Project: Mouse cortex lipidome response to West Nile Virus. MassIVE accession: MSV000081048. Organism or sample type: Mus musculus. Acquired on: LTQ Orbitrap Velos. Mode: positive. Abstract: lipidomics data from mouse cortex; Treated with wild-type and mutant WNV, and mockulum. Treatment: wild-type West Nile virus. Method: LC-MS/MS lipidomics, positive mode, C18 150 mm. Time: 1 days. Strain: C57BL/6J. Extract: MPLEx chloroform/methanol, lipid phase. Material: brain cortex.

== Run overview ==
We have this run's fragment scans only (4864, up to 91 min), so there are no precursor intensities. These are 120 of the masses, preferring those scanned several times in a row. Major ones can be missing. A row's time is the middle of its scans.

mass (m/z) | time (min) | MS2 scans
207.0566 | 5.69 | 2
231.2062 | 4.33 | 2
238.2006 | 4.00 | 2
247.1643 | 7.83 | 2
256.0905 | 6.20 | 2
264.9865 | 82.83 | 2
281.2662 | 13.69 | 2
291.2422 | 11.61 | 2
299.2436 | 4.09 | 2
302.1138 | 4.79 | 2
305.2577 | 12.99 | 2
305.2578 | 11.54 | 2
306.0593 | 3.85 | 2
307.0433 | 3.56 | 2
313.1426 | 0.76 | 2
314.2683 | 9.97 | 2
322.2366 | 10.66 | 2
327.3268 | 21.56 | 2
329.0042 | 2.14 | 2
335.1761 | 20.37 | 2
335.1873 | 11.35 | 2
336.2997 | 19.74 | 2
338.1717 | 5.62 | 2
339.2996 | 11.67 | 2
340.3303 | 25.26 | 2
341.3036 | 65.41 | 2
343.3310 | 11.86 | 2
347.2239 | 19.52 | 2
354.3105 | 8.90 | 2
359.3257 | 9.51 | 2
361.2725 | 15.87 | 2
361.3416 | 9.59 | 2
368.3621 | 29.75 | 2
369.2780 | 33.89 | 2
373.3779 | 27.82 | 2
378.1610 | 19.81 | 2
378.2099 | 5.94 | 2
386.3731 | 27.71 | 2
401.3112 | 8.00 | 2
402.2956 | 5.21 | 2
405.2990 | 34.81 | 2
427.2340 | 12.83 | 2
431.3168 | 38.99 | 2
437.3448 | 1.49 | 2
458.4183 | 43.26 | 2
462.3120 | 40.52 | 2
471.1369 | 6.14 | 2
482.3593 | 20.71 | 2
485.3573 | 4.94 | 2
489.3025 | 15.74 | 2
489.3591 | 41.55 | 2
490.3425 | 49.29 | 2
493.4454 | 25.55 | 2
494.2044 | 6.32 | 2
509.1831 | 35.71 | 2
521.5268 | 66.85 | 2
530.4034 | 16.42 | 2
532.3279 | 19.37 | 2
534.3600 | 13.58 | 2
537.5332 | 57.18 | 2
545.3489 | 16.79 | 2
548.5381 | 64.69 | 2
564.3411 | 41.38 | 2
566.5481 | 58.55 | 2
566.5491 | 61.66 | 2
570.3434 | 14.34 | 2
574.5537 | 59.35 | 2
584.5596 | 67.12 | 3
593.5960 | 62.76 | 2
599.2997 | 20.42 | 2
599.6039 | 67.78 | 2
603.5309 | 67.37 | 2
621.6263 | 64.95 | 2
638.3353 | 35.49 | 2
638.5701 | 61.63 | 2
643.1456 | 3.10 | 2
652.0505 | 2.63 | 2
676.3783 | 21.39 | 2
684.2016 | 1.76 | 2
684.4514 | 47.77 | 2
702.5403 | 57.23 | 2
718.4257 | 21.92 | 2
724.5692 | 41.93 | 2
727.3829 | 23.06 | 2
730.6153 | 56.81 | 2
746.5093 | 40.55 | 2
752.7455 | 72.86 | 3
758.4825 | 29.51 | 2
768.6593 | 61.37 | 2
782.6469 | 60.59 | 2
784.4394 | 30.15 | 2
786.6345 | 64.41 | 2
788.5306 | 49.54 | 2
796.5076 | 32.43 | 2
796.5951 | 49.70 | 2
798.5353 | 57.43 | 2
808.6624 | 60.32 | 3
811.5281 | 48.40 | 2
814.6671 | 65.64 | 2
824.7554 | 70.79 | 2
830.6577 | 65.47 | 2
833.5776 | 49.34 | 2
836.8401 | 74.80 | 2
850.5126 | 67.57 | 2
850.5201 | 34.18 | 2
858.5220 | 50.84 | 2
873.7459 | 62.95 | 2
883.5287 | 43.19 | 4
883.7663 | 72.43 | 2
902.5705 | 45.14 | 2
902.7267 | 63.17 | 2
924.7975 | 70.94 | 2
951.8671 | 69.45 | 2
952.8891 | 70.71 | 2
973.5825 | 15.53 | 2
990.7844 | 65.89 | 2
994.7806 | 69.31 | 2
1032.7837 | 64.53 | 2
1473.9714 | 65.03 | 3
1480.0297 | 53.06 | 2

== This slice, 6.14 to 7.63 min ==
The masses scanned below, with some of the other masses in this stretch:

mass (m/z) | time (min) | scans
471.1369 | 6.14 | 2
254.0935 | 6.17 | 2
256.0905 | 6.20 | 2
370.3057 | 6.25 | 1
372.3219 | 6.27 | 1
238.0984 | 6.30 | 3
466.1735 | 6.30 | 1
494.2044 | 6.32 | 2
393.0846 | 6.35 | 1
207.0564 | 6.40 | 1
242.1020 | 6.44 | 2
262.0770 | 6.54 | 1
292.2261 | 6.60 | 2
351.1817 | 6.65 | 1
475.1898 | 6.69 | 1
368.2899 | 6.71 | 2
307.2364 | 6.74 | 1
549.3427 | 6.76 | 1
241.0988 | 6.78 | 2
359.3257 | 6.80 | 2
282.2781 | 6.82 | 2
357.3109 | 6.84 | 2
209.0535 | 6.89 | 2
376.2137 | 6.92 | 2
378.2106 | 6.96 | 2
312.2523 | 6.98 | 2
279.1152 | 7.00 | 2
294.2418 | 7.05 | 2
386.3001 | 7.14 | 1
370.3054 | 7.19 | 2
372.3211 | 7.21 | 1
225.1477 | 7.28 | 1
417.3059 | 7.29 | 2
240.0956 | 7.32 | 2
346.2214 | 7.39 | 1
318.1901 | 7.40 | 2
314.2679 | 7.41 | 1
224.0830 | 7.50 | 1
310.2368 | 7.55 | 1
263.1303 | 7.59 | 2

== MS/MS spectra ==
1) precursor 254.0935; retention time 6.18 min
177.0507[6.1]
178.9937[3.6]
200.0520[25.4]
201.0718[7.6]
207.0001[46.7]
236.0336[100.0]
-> Composition C13H17ClNO2+; not identified further. A better scan would help confirm this. Some main peaks are unassigned, so the spectrum may be mixed.

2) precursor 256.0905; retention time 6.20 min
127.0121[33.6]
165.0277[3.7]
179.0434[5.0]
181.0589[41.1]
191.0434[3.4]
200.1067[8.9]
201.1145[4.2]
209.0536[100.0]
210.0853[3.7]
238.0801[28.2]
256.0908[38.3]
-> Ion formula probably C13H17ClNO2+. What was isolated is the M+2 isotope of that ion.

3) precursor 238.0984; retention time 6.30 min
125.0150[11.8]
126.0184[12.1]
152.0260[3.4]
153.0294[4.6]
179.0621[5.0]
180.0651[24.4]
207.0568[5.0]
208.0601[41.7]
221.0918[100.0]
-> Composition C13H17ClNO+; not identified further. Some main peaks are unassigned, so the spectrum may be mixed.

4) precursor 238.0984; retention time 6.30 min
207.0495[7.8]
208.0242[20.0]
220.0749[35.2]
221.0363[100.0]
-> Composition C13H17ClNO+; not identified further. A better scan would help confirm this. Some main peaks are unassigned, so the spectrum may be mixed.

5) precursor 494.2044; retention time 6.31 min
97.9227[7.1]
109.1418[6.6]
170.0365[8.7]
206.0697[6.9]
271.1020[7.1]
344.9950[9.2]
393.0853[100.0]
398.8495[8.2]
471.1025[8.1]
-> Ranked ion formulas (unconfirmed): C21H38NO8P2+, score 0.09.

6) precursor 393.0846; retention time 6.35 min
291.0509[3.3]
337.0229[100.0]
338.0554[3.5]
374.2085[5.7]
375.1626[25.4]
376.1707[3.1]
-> Ranked ion formulas (unconfirmed): C16H17N4O6S+, score 0.09. Precursor loses C4H8 to 337.0229.

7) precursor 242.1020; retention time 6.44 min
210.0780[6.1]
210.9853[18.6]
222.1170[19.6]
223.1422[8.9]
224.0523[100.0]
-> Ion formula probably C11H16NO5+. A better scan would help confirm this. Some main peaks are unassigned, so the spectrum may be mixed.

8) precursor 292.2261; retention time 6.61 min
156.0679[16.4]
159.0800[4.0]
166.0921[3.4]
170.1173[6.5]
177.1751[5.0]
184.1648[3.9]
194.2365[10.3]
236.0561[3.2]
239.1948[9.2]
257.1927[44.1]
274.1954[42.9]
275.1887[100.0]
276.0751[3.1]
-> Composition C18H30NO2+; not identified further.

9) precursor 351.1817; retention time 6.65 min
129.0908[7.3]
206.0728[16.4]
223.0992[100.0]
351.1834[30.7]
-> Ranked ion formulas (unconfirmed): C19H28ClN2O2+, score 0.22. By mass alone: 129.0908 C7H13O2+.

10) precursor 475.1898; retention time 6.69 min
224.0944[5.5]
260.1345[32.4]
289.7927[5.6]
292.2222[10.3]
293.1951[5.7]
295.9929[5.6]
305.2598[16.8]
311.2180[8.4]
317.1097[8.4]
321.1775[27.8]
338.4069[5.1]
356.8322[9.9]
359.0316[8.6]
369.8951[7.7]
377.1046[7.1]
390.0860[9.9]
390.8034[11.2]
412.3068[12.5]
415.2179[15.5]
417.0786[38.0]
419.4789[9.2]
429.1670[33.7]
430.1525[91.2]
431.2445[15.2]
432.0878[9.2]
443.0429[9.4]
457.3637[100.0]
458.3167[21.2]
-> Ion formula probably C26H33Cl2N2O2+. This ion alone may not settle the call. Some main peaks are unassigned, so the spectrum may be mixed.

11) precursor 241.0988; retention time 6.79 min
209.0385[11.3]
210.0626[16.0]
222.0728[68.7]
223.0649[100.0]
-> Likely iron adduct ion: FeC10H21N2O+. A better scan would help confirm this. Estimated probability 0.88.

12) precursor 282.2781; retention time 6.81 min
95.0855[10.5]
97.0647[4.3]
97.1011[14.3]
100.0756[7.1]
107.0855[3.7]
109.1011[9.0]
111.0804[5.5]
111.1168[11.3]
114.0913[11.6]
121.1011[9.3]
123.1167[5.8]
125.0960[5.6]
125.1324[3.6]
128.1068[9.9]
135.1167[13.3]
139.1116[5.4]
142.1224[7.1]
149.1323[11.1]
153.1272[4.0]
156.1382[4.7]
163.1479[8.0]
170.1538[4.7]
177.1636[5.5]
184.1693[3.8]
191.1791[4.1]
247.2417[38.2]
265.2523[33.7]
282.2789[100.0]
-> A weak lead: FA 18:1 amide, C18H35NO, [M+H]+. Estimated probability 0.53.
Peak assignments:
- 282.2789 precursor
- 265.2523 C18H33O+ (NH3 lost)
- 247.2417 C18H31+ (H2O + NH3 lost)
- 184.1693 C11H22NO+ (C7H14 lost)
- 170.1538 C10H20NO+
- 156.1382 C9H18NO+
- 153.1272 C10H17O+
- 149.1323 C11H17+
- 142.1224 C8H16NO+
- 139.1116 C9H15O+
- 135.1167 C10H15+
- 128.1068 C7H14NO+
- 125.1324 C9H17+
- 125.0960 C8H13O+
- 123.1167 C9H15+
- 121.1011 C9H13+
- 114.0913 C6H12NO+
- 111.1168 C8H15+
- 111.0804 C7H11O+
- 109.1011 C8H13+
- 107.0855 C8H11+
- 100.0756 C5H10NO+
- 97.1011 C7H13+
- 97.0647 C6H9O+
- 95.0855 C7H11+

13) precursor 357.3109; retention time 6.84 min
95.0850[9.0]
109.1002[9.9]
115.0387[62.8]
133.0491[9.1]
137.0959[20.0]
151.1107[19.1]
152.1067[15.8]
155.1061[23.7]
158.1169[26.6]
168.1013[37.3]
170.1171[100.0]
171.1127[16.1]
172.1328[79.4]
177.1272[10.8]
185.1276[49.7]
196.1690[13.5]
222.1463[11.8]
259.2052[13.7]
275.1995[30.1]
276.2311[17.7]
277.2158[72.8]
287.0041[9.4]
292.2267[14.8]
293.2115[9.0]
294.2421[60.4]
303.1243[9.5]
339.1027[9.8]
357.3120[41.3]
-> Ion formula probably C20H41N2O3+. Estimated probability 0.72.
Peak assignments:
- 357.3120 precursor
- 294.2421 C18H32NO2+
- 276.2311 C18H30NO+
- 196.1690 C12H22NO+
- 185.1276 C9H17N2O2+
- 177.1272 C12H17O+
- 172.1328 C9H18NO2+
- 171.1127 C8H15N2O2+
- 170.1171 C9H16NO2+
- 168.1013 C9H14NO2+
- 158.1169 C8H16NO2+
- 155.1061 C9H15O2+
- 152.1067 C9H14NO+
- 151.1107 C10H15O+
- 137.0959 C9H13O+
- 115.0387 C5H7O3+
- 109.1002 C8H13+
- 95.0850 C7H11+

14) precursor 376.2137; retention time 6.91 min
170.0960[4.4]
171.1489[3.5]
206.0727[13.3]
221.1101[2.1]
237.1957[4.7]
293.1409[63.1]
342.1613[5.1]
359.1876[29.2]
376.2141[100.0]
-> Ion C21H31ClN3O+, likely [M+H]+ of C21H30ClN3O; structure open. Estimated probability 0.78.
Peak assignments:
- 376.2141 precursor
- 359.1876 C21H28ClN2O+ (NH3 lost)
- 293.1409 C16H22ClN2O+ (C5H9N lost)
- 237.1957 C14H25N2O+
- 206.0727 C12H13ClN+
- 171.1489 C9H19N2O+
- 170.0960 C12H12N+

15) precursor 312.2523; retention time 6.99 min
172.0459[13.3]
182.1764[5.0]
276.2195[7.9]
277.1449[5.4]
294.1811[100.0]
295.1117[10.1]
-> Composition C18H34NO3+; not identified further. A better scan would help confirm this. Some main peaks are unassigned, so the spectrum may be mixed.

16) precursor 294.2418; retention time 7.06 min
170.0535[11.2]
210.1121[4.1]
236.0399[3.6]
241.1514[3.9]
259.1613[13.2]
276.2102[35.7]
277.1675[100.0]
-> Composition C18H32NO2+; not identified further. A better scan would help confirm this. Some main peaks are unassigned, so the spectrum may be mixed.

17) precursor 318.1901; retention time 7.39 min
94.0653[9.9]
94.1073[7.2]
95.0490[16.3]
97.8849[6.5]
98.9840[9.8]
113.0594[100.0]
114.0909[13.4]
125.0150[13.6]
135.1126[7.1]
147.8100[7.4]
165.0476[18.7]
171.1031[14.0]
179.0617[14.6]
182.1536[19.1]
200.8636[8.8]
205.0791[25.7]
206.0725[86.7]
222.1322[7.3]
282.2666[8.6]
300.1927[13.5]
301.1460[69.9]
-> Ion formula probably C15H28NO6+. A better scan would help confirm this.

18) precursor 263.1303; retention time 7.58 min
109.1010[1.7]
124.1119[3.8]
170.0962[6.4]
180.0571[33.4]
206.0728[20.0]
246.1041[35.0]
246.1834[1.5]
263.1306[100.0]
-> Ion formula probably C15H20ClN2+. Estimated probability 0.62.
Peak assignments:
- 263.1306 precursor
- 246.1041 C15H17ClN+ (NH3 lost)
- 206.0728 C12H13ClN+ (C3H7N lost)
- 180.0571 C10H11ClN+ (C5H9N lost)
- 170.0962 C12H12N+ (C3H8ClN lost)
- 124.1119 C8H14N+
- 109.1010 C8H13+

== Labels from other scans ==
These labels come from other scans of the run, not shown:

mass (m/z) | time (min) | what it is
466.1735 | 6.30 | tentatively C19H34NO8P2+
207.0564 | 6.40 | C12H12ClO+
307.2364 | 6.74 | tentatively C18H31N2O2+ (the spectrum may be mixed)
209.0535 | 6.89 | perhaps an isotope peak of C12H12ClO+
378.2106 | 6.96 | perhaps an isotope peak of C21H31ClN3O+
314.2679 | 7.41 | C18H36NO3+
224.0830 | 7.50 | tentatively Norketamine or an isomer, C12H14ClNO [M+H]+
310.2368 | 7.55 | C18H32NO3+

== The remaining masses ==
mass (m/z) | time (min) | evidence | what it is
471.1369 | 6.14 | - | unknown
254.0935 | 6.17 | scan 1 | probably C13H17ClNO2+ (the spectrum may be mixed)
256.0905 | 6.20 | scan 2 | perhaps an isotope peak of C13H17ClNO2+
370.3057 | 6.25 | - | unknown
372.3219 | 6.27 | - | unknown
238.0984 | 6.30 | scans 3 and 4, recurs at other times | probably C13H17ClNO+ (the spectrum may be mixed) (perhaps background, or a peak's tail)
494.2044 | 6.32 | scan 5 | unknown
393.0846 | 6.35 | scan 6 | unknown
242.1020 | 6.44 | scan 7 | tentatively C11H16NO5+ (the spectrum may be mixed)
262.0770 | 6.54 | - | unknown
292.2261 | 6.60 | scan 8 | probably C18H30NO2+
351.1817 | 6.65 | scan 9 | unknown
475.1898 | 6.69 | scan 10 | tentatively C26H33Cl2N2O2+ (the spectrum may be mixed)
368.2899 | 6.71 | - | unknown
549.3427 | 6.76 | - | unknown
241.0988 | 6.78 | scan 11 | probably an iron adduct ion
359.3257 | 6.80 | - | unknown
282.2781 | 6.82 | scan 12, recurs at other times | tentatively FA 18:1 amide, C18H35NO [M+H]+, usually a lab contaminant (perhaps background, or a peak's tail)
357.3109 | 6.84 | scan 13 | tentatively C20H41N2O3+
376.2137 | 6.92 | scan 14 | probably C21H30ClN3O [M+H]+
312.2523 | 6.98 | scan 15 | probably C18H34NO3+ (the spectrum may be mixed)
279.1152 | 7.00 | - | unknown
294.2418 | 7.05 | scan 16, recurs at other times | probably C18H32NO2+ (the spectrum may be mixed) (perhaps background, or a peak's tail)
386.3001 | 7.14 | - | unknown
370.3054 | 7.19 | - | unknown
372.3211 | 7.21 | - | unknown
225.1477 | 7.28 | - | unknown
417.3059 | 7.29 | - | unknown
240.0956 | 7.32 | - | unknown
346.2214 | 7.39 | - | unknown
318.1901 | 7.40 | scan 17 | tentatively C15H28NO6+
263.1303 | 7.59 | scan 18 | tentatively C15H20ClN2+